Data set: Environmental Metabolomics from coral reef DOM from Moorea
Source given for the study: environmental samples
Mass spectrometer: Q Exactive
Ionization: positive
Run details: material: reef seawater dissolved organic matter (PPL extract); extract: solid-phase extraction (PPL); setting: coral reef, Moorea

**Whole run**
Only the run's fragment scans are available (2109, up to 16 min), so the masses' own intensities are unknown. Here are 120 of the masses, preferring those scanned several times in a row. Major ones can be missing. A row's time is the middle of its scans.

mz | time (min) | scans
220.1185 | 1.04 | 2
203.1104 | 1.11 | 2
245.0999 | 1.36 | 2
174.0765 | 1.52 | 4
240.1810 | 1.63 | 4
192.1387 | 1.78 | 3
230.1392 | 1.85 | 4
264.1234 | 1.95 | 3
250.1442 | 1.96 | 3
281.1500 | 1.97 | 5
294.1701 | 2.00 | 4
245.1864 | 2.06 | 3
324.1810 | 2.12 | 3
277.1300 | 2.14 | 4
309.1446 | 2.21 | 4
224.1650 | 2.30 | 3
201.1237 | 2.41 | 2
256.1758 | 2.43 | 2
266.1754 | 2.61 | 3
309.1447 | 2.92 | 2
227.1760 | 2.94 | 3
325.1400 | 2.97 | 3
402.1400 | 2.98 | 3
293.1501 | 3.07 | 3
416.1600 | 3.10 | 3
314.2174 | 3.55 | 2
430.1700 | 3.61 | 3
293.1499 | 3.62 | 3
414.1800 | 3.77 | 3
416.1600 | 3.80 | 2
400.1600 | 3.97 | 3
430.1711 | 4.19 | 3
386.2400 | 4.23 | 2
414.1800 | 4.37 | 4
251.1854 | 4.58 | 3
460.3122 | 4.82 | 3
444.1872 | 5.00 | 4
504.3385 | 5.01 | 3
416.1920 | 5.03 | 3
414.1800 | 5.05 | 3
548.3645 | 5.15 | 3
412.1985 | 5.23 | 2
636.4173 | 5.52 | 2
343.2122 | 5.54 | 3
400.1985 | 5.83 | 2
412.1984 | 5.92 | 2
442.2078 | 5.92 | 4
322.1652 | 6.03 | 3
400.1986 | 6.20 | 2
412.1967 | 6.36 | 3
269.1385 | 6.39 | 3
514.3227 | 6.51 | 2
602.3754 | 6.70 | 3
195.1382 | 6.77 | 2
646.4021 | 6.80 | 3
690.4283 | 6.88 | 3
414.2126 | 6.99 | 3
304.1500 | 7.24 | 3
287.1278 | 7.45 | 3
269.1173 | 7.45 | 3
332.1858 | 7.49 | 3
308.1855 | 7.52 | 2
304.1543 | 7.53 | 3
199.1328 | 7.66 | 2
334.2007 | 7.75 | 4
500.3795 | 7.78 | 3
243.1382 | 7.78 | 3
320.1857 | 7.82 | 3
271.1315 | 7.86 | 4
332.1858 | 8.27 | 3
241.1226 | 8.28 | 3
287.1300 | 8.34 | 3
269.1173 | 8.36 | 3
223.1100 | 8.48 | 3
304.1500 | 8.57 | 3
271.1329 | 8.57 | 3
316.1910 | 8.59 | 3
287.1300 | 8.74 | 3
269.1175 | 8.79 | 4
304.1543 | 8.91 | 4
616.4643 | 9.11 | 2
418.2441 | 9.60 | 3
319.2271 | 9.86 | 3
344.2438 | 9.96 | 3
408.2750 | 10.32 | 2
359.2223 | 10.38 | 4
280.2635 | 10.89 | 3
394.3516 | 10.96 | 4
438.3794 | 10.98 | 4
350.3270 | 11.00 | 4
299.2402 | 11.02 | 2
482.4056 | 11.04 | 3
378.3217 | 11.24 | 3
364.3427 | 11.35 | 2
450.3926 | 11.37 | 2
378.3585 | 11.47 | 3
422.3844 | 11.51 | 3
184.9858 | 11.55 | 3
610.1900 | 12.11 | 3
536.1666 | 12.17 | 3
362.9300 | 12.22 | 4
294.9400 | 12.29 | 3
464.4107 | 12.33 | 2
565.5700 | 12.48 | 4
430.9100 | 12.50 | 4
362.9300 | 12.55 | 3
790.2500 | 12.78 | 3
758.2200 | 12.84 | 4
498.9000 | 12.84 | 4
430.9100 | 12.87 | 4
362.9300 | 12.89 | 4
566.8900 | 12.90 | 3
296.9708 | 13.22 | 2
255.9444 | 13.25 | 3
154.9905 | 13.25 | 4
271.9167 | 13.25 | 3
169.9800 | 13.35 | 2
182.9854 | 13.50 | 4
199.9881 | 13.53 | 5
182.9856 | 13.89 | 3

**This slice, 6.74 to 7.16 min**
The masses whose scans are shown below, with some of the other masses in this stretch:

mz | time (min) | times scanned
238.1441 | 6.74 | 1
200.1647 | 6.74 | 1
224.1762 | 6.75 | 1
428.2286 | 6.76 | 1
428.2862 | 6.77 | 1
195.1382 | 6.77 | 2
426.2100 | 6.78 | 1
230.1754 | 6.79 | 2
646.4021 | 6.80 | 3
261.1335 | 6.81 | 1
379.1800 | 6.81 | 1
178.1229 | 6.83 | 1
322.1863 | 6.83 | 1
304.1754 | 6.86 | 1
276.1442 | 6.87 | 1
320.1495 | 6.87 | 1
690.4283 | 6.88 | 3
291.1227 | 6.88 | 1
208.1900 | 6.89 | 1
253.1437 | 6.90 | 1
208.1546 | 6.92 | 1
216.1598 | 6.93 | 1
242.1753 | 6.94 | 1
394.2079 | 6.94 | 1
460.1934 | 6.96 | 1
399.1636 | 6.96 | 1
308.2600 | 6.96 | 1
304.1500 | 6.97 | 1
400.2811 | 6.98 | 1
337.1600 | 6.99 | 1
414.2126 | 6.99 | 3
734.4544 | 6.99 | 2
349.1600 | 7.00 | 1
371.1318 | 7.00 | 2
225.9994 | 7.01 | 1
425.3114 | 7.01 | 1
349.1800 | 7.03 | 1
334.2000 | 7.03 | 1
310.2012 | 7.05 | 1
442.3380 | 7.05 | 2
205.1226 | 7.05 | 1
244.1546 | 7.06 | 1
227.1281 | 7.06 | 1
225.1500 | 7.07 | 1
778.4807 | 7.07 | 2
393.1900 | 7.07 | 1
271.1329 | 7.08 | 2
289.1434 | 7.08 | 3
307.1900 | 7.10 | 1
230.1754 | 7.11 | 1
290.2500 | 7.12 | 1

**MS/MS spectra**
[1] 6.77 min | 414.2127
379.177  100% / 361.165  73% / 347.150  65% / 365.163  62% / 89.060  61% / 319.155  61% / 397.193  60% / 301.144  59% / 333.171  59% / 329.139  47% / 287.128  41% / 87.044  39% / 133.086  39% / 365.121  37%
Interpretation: Ion C20H32NO8+, likely [M+NH4]+ of C20H28O8; structure open.
Peaks:
  361.165 C20H25O6+ loss of 2 H2O + NH3
  347.150 C19H23O6+
  333.171 C19H25O5+
  329.139 C19H21O5+
  319.155 C18H23O5+
  301.144 C18H21O4+
  287.128 C17H19O4+
  133.086 C6H13O3+
  89.060 C4H9O2+
  87.044 C4H7O2+

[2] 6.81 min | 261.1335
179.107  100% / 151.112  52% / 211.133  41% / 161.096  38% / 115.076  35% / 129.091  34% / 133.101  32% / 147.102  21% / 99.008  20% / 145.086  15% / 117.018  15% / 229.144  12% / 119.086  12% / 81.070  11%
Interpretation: Ion C12H21O6+, likely [M+H]+ of C12H20O6; structure open.
Peaks:
  179.107 C11H15O2+
  161.096 C11H13O+
  151.112 C10H15O+ loss of C2H6O5
  147.102 C7H15O3+ loss of C5H6O3
  145.086 C7H13O3+ loss of C5H8O3
  133.101 C10H13+
  129.091 C7H13O2+ loss of C5H8O4
  119.086 C9H11+
  117.018 C4H5O4+ loss of C8H16O2
  115.076 C6H11O2+ loss of C6H10O4
  99.008 C4H3O3+ loss of C8H18O3
  81.070 C6H9+ loss of C6H12O6

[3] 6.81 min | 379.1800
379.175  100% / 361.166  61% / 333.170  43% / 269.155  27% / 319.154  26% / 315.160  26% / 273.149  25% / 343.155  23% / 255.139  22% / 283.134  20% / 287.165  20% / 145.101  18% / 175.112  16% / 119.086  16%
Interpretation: Low-mass fragments fit 145.101 C11H13+, 119.086 C9H11+. No formula scored well. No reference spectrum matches.

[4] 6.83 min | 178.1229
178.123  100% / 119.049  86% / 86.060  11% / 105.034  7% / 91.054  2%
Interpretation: Ion C11H16NO+, likely [M+H]+ of C11H15NO; structure open.
Peaks:
  178.123 precursor
  119.049 C8H7O+ loss of C3H9N
  105.034 C7H5O+ loss of C4H11N
  86.060 C4H8NO+ loss of C7H8

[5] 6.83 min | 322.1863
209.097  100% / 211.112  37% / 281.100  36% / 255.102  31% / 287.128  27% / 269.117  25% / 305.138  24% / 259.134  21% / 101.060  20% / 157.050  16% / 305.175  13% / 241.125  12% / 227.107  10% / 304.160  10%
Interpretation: The ion is C14H28NO7+. This scan alone may not settle the call. Much of the strong signal is not assigned to this ion.

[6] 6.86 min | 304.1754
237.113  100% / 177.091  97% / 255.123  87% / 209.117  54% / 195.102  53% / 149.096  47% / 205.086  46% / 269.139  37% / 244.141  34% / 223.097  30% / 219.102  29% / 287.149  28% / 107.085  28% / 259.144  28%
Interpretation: The ion is C14H26NO6+.
Peaks:
  287.149 C14H23O6+ loss of NH3
  269.139 C14H21O5+ loss of H2O + NH3
  255.123 C13H19O5+
  237.113 C13H17O4+
  223.097 C12H15O4+
  219.102 C13H15O3+
  209.117 C12H17O3+
  205.086 C12H13O3+
  195.102 C11H15O3+
  177.091 C11H13O2+
  149.096 C10H13O+
  107.085 C8H11+ loss of C6H15NO6

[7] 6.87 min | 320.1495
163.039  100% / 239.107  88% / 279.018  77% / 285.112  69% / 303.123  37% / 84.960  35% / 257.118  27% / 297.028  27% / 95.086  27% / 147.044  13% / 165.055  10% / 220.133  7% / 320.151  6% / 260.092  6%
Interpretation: Ion C17H22NO5+, likely [M+NH4]+ of C17H18O5; structure open.
Peaks:
  320.151 precursor
  303.123 C17H19O5+ loss of NH3
  285.112 C17H17O4+ loss of H2O + NH3
  260.092 C14H14NO4+ loss of C3H8O
  257.118 C16H17O3+ loss of CH5NO2
  239.107 C16H15O2+
  220.133 C13H18NO2+ loss of C4H4O3
  165.055 C9H9O3+ loss of C8H13NO2
  163.039 C9H7O3+ loss of C8H15NO2
  147.044 C9H7O2+ loss of C8H15NO3
  95.086 C7H11+

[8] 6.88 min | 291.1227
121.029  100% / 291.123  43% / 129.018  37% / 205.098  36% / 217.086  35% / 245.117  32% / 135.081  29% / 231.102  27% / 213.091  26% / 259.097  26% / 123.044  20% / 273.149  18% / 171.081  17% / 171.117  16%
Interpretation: Ion C16H19O5+, likely [M+H]+ of C16H18O5; structure open.
Peaks:
  291.123 precursor
  259.097 C15H15O4+ loss of CH4O
  245.117 C15H17O3+ loss of CH2O2
  231.102 C14H15O3+ loss of C2H4O2
  217.086 C13H13O3+ loss of C3H6O2
  213.091 C14H13O2+ loss of C2H6O3
  171.117 C13H15+ loss of C3H4O5
  171.081 C12H11O+ loss of C4H8O4
  135.081 C9H11O+ loss of C7H8O4
  129.018 C5H5O4+ loss of C11H14O
  123.044 C7H7O2+ loss of C9H12O3
  121.029 C7H5O2+ loss of C9H14O3

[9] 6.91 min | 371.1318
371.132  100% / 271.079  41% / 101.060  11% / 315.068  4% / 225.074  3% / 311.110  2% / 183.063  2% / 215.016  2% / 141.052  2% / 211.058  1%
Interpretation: Ion C15H24NaO9+, likely [M+Na]+ of C15H24O9; structure open. Likely class: Carboxylic acids and derivatives.
Peaks:
  371.132 precursor
  315.068 C11H16NaO9+ loss of C4H8
  311.110 C13H20NaO7+ loss of C2H4O2
  271.079 C10H16NaO7+ loss of C5H8O2
  225.074 C9H14NaO5+ loss of C6H10O4
  215.016 C6H8NaO7+ loss of C9H16O2
  183.063 C7H12NaO4+ loss of C8H12O5
  141.052 C5H10NaO3+
  101.060 C5H9O2+

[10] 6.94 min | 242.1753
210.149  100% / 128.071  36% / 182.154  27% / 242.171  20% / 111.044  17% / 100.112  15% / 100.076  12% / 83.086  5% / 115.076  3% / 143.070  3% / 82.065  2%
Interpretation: Ion C13H24NO3+, likely [M+H]+ of C13H23NO3; structure open.
Possible structures for C13H23NO3 [M+H]+ (probability):
  7-(cyclohexylamino)-7-oxoheptanoic acid, O=C(O)CCCCCC(=O)NC1CCCCC1 42%
  methyl 6-(cyclohexylamino)-6-oxohexanoate, COC(=O)CCCCC(=O)NC1CCCCC1 5%
  not listed 53%
Peaks:
  210.149 C12H20NO2+ loss of CH4O
  182.154 C11H20NO+ loss of C2H4O2
  128.071 C6H10NO2+ loss of C7H14O
  111.044 C6H7O2+ loss of C7H17NO
  100.112 C6H14N+ loss of C7H10O3
  100.076 C5H10NO+ loss of C8H14O2
  83.086 C6H11+ loss of C7H13NO3

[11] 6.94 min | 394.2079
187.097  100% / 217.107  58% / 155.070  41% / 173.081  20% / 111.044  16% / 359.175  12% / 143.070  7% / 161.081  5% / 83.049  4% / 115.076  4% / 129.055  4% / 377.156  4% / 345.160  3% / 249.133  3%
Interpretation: Ion C17H32NO9+, likely [M+NH4]+ of C17H28O9; structure open. Likely class: Carboxylic acids and derivatives.
Possible structures for C17H28O9 [M+NH4]+ (probability):
  COC(=O)CCCCC(=O)OCCOCCOC(=O)CCCCC(=O)O (in silico) 14%
  not listed 86%
Peaks:
  217.107 C10H17O5+ loss of C7H15NO4
  187.097 C9H15O4+
  173.081 C8H13O4+
  161.081 C7H13O4+
  155.070 C8H11O3+
  143.070 C7H11O3+
  115.076 C6H11O2+
  111.044 C6H7O2+
  83.049 C5H7O+

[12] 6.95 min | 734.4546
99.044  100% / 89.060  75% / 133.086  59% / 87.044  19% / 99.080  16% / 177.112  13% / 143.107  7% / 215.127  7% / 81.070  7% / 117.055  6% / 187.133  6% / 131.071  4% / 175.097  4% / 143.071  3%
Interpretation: Ion C33H68NO16+, likely [M+NH4]+ of C33H64O16; structure open.
Peaks:
  215.127 C11H19O4+
  187.133 C10H19O3+
  177.112 C8H17O4+
  143.107 C8H15O2+
  133.086 C6H13O3+
  131.071 C6H11O3+
  117.055 C5H9O3+
  99.080 C6H11O+
  99.044 C5H7O2+
  89.060 C4H9O2+
  87.044 C4H7O2+
  81.070 C6H9+

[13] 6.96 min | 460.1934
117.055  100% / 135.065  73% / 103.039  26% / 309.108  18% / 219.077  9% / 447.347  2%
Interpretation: Tentative composition C19H30N3O10+.
Peaks:
  309.108 C14H17N2O6+ loss of C5H13NO4
  219.077 C11H11N2O3+
  135.065 C5H11O4+
  117.055 C5H9O3+
  103.039 C4H7O3+

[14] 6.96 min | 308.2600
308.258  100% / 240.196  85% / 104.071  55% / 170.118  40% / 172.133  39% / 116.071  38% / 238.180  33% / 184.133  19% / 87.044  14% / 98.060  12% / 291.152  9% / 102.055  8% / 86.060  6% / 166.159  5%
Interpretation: The ion is C19H34NO2+.
Peaks:
  308.258 precursor
  240.196 C14H26NO2+ loss of C5H8
  238.180 C14H24NO2+ loss of C5H10
  184.133 C10H18NO2+ loss of C9H16
  172.133 C9H18NO2+ loss of C10H16
  170.118 C9H16NO2+ loss of C10H18
  166.159 C11H20N+ loss of C8H14O2
  116.071 C5H10NO2+ loss of C14H24
  104.071 C4H10NO2+
  102.055 C4H8NO2+
  98.060 C5H8NO+
  87.044 C4H7O2+
  86.060 C4H8NO+

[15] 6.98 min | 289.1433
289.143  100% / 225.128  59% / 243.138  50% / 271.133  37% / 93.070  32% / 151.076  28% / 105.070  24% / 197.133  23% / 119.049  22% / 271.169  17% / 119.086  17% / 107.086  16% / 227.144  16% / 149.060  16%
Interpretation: The ion is C17H21O4+.
Peaks:
  289.143 precursor
  271.133 C17H19O3+ loss of H2O
  243.138 C16H19O2+ loss of CH2O2
  227.144 C16H19O+ loss of CH2O3
  225.128 C16H17O+ loss of CH2O2 + H2O
  197.133 C15H17+ loss of C2H4O4
  151.076 C9H11O2+ loss of C8H10O2
  149.060 C9H9O2+ loss of C8H12O2
  119.086 C9H11+ loss of C8H10O4
  119.049 C8H7O+ loss of C9H14O3
  107.086 C8H11+ loss of C9H10O4
  105.070 C8H9+ loss of C9H12O4
  93.070 C7H9+ loss of C10H12O4

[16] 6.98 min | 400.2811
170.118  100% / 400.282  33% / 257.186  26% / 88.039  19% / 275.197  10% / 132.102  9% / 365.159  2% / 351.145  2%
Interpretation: Ion C20H38N3O5+, likely [M+H]+ of C20H37N3O5; structure open.
Possible structures for C20H37N3O5 [M+H]+ (probability):
  O=C(NC1CCCCC1)OCCN(CCO)CCOC(=O)NC1CCCCC1 (in silico) 17%
  not listed 83%
Peaks:
  400.282 precursor
  275.197 C13H27N2O4+ loss of C7H11NO
  257.186 C13H25N2O3+ loss of C7H13NO2
  170.118 C9H16NO2+
  132.102 C6H14NO2+
  88.039 C3H6NO2+

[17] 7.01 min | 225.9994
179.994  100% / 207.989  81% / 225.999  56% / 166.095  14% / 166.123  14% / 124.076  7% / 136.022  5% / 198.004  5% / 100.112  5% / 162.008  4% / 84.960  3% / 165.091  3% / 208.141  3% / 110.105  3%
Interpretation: Tentatively 2-(1,3-benzothiazol-2-ylsulfanyl)acetic acid, O=C(O)CSc1nc2ccccc2s1 (C9H7NO2S2, [M+H]+). The call may need more than this one scan.
Possible structures for C9H7NO2S2 [M+H]+ (probability):
  2-(1,3-benzothiazol-2-ylsulfanyl)acetic acid, O=C(O)CSc1nc2ccccc2s1 54%
  not listed 46%
Peaks:
  225.999 precursor
  207.989 C9H6NOS2+ loss of H2O
  198.004 C8H8NOS2+ loss of CO
  179.994 C8H6NS2+ loss of CH2O2
  136.022 C7H6NS+ loss of C2H2O2S

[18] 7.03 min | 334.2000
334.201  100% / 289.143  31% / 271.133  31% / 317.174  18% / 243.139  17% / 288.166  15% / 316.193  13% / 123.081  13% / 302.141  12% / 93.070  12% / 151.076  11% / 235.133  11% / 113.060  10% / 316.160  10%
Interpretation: The ion is C19H28NO4+.
Peaks:
  334.201 precursor
  317.174 C19H25O4+ loss of NH3
  289.143 C17H21O4+ loss of C2H7N
  271.133 C17H19O3+
  243.139 C16H19O2+ loss of C3H9NO2
  235.133 C14H19O3+ loss of C5H9NO
  151.076 C9H11O2+ loss of C10H17NO2
  123.081 C8H11O+
  113.060 C6H9O2+
  93.070 C7H9+

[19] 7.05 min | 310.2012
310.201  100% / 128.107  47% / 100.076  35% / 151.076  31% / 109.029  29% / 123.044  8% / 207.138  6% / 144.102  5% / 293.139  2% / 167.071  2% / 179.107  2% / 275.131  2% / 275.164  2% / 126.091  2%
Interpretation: The ion is C17H28NO4+.
Peaks:
  310.201 precursor
  207.138 C13H19O2+ loss of C4H9NO2
  179.107 C11H15O2+ loss of C6H13NO2
  167.071 C9H11O3+ loss of C8H17NO
  151.076 C9H11O2+ loss of C8H17NO2
  144.102 C7H14NO2+ loss of C10H14O2
  128.107 C7H14NO+ loss of C10H14O3
  123.044 C7H7O2+ loss of C10H21NO2
  109.029 C6H5O2+
  100.076 C5H10NO+

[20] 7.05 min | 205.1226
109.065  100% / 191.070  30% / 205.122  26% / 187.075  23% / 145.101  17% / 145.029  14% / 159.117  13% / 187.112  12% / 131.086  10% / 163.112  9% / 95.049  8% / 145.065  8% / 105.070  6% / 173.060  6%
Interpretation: The ion is C13H17O2+.
Peaks:
  205.122 precursor
  187.112 C13H15O+ loss of H2O
  163.112 C11H15O+ loss of C2H2O
  159.117 C12H15+ loss of CH2O2
  145.101 C11H13+ loss of C2H4O2
  145.065 C10H9O+ loss of C3H8O
  131.086 C10H11+ loss of C3H6O2
  109.065 C7H9O+ loss of C6H8O
  105.070 C8H9+ loss of C5H8O2
  95.049 C6H7O+ loss of C7H10O

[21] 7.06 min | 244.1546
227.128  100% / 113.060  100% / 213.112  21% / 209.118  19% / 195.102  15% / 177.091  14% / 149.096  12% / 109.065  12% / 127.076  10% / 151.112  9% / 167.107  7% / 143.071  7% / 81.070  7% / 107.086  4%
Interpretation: The ion is C12H22NO4+.
Peaks:
  227.128 C12H19O4+ loss of NH3
  213.112 C11H17O4+ loss of CH5N
  209.118 C12H17O3+ loss of H2O + NH3
  195.102 C11H15O3+
  177.091 C11H13O2+
  167.107 C10H15O2+ loss of C2H7NO2
  151.112 C10H15O+ loss of C2H7NO3
  149.096 C10H13O+
  143.071 C7H11O3+ loss of C5H11NO
  127.076 C7H11O2+ loss of C5H11NO2
  113.060 C6H9O2+ loss of C6H13NO2
  109.065 C7H9O+ loss of C5H13NO3
  107.086 C8H11+ loss of C4H11NO4
  81.070 C6H9+ loss of C6H13NO4

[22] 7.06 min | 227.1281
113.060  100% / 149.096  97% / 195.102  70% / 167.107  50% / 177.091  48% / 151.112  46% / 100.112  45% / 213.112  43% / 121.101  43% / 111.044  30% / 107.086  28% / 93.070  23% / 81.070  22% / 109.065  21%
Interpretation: The ion is C12H19O4+.
Peaks:
  213.112 C11H17O4+ loss of CH2
  195.102 C11H15O3+ loss of CH4O
  177.091 C11H13O2+
  167.107 C10H15O2+ loss of C2H4O2
  151.112 C10H15O+ loss of C2H4O3
  149.096 C10H13O+ loss of C2H6O3
  121.101 C9H13+ loss of C3H6O4
  113.060 C6H9O2+ loss of C6H10O2
  111.044 C6H7O2+ loss of C6H12O2
  109.065 C7H9O+ loss of C5H10O3
  107.086 C8H11+ loss of C4H8O4
  93.070 C7H9+ loss of C5H10O4
  81.070 C6H9+ loss of C6H10O4

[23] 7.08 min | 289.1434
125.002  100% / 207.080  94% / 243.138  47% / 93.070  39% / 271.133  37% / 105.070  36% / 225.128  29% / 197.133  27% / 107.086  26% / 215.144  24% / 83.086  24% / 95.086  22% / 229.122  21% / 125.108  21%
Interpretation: Tentative composition C17H21O4+.
Peaks:
  271.133 C17H19O3+ loss of H2O
  243.138 C16H19O2+ loss of CH2O2
  229.122 C15H17O2+ loss of C2H4O2
  225.128 C16H17O+ loss of CH2O2 + H2O
  215.144 C15H19O+ loss of C2H2O3
  207.080 C15H11O+
  197.133 C15H17+ loss of C2H4O4
  107.086 C8H11+ loss of C9H10O4
  105.070 C8H9+ loss of C9H12O4
  95.086 C7H11+ loss of C10H10O4
  93.070 C7H9+ loss of C10H12O4
  83.086 C6H11+

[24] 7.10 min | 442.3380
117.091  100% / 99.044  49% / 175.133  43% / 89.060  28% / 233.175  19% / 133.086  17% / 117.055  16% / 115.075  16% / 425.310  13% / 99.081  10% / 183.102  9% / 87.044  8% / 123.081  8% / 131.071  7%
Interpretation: [M+NH4]+ of C21H44O8; a weak lead is PPG (7), CC(O)COC(C)COC(C)COC(C)COC(C)COC(C)COC(C)CO or something close to it.
Possible structures for C21H44O8 [M+NH4]+ (probability):
  PPG (7), CC(O)COC(C)COC(C)COC(C)COC(C)COC(C)COC(C)CO 8%
  OCCCOCCCOCCCOCCCOCCCOCCCOCCCO 3%
  not listed 89%
Peaks:
  425.310 C21H45O8+ loss of NH3
  233.175 C12H25O4+
  183.102 C10H15O3+
  175.133 C9H19O3+
  133.086 C6H13O3+
  131.071 C6H11O3+
  123.081 C8H11O+
  117.091 C6H13O2+
  117.055 C5H9O3+
  115.075 C6H11O2+
  99.081 C6H11O+
  99.044 C5H7O2+
  89.060 C4H9O2+
  87.044 C4H7O2+

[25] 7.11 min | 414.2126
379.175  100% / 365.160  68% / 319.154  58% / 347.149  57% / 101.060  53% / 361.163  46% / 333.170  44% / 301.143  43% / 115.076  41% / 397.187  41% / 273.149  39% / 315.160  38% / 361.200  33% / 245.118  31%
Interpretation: Ion C20H32NO8+, likely [M+NH4]+ of C20H28O8; structure open.
Peaks:
  397.187 C20H29O8+ loss of NH3
  379.175 C20H27O7+ loss of H2O + NH3
  365.160 C19H25O7+
  347.149 C19H23O6+
  333.170 C19H25O5+
  319.154 C18H23O5+
  315.160 C19H23O4+
  301.143 C18H21O4+
  273.149 C17H21O3+
  115.076 C6H11O2+
  101.060 C5H9O2+

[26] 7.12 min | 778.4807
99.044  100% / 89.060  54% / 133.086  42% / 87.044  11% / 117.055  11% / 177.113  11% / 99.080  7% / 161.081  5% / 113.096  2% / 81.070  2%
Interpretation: Ion C35H72NO17+, likely [M+NH4]+ of C35H68O17; structure open.
Possible structures for C35H68O17 [M+NH4]+ (probability):
  C#CCOCCOCCOCCOCCOCCOCCOCCOCCOCCOCCOCCOCCOCCOCCOCCOCCO 16%
  not listed 84%
Peaks:
  177.113 C8H17O4+
  161.081 C7H13O4+
  133.086 C6H13O3+
  117.055 C5H9O3+
  99.080 C6H11O+
  99.044 C5H7O2+
  89.060 C4H9O2+
  87.044 C4H7O2+

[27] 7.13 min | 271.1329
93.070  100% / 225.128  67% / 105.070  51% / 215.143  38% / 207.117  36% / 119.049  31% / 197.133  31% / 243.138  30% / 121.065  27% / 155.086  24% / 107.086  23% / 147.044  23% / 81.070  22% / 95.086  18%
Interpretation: The ion is C17H19O3+.
Peaks:
  243.138 C16H19O2+ loss of CO
  225.128 C16H17O+ loss of CH2O2
  215.143 C15H19O+ loss of C2O2
  207.117 C16H15+ loss of CH2O2 + H2O
  197.133 C15H17+ loss of C2H2O3
  155.086 C12H11+ loss of C5H8O3
  147.044 C9H7O2+ loss of C8H12O
  121.065 C8H9O+ loss of C9H10O2
  119.049 C8H7O+ loss of C9H12O2
  107.086 C8H11+ loss of C9H8O3
  105.070 C8H9+ loss of C9H10O3
  95.086 C7H11+ loss of C10H8O3
  93.070 C7H9+ loss of C10H10O3
  81.070 C6H9+ loss of C11H10O3

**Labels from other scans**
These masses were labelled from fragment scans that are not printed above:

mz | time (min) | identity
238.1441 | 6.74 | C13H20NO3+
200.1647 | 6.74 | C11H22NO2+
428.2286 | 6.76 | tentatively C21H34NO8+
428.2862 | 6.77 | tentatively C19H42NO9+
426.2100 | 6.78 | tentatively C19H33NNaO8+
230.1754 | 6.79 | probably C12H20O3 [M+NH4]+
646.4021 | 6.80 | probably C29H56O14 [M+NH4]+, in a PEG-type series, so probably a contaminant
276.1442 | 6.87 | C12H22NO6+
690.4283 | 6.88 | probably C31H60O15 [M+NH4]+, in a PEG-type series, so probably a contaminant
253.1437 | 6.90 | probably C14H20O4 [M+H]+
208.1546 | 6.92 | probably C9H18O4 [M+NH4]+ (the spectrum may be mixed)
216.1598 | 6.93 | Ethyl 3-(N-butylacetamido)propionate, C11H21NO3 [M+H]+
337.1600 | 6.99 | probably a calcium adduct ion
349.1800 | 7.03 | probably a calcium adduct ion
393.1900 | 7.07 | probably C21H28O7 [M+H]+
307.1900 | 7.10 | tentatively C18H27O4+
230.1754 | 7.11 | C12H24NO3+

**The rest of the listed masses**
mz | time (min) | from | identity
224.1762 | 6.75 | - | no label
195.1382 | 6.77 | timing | probably [M+H-H2O]+ of the molecule that gives 230.1754 (C12H20O3)
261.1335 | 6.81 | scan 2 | probably C12H20O6 [M+H]+
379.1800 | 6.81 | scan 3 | no label
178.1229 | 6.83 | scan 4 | probably C11H15NO [M+H]+
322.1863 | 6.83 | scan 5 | probably C14H28NO7+ (the spectrum may be mixed)
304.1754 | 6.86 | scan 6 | C14H26NO6+
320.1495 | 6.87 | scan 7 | probably C17H18O5 [M+NH4]+
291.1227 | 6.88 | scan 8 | probably C16H18O5 [M+H]+
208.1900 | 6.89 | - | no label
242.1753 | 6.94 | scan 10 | probably C13H23NO3 [M+H]+
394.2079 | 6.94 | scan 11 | probably C17H28O9 [M+NH4]+
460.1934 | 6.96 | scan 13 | tentatively C19H30N3O10+
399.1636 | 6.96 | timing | probably [M+Na]+ of the molecule that gives 394.2079 (C17H28O9)
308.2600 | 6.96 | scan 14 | C19H34NO2+
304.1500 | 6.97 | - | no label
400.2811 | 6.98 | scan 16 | probably C20H37N3O5 [M+H]+
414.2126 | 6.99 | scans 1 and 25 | probably C20H28O8 [M+NH4]+
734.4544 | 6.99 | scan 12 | probably C33H64O16 [M+NH4]+, in a PEG-type series, so probably a contaminant
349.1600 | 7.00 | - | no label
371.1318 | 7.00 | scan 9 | probably C15H24O9 [M+Na]+
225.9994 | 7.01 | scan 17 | tentatively 2-(1,3-benzothiazol-2-ylsulfanyl)acetic acid, C9H7NO2S2 [M+H]+, usually a lab contaminant
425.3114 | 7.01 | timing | probably [M+H]+ of the molecule that gives 442.3380 (tentatively PPG (7) or an isomer), usually a lab contaminant
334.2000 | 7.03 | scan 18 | C19H28NO4+
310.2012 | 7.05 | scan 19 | C17H28NO4+
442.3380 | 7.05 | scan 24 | tentatively PPG (7) or an isomer, C21H44O8 [M+NH4]+, usually a lab contaminant
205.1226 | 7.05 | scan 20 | C13H17O2+
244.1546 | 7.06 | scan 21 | C12H22NO4+
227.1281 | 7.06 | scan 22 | C12H19O4+
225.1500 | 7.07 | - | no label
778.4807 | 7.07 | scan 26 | probably C35H68O17 [M+NH4]+, in a PEG-type series, so probably a contaminant
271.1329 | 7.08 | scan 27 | C17H19O3+
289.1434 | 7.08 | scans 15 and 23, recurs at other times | C17H21O4+ (perhaps background, or a peak's tail)
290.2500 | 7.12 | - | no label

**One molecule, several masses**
- At 6.79 min, 2 masses probably come from one molecule, C12H20O3: 230.1754 [M+NH4]+ and 195.1382 [M+H-H2O]+.
- At 6.94 min, 2 masses probably come from one molecule, C17H28O9: 394.2079 [M+NH4]+ and 399.1636 [M+Na]+.
- At 7.05 min, 2 masses probably come from one molecule, tentatively PPG (7) or an isomer (C21H44O8), usually a lab contaminant: 442.3380 [M+NH4]+ and 425.3114 [M+H]+.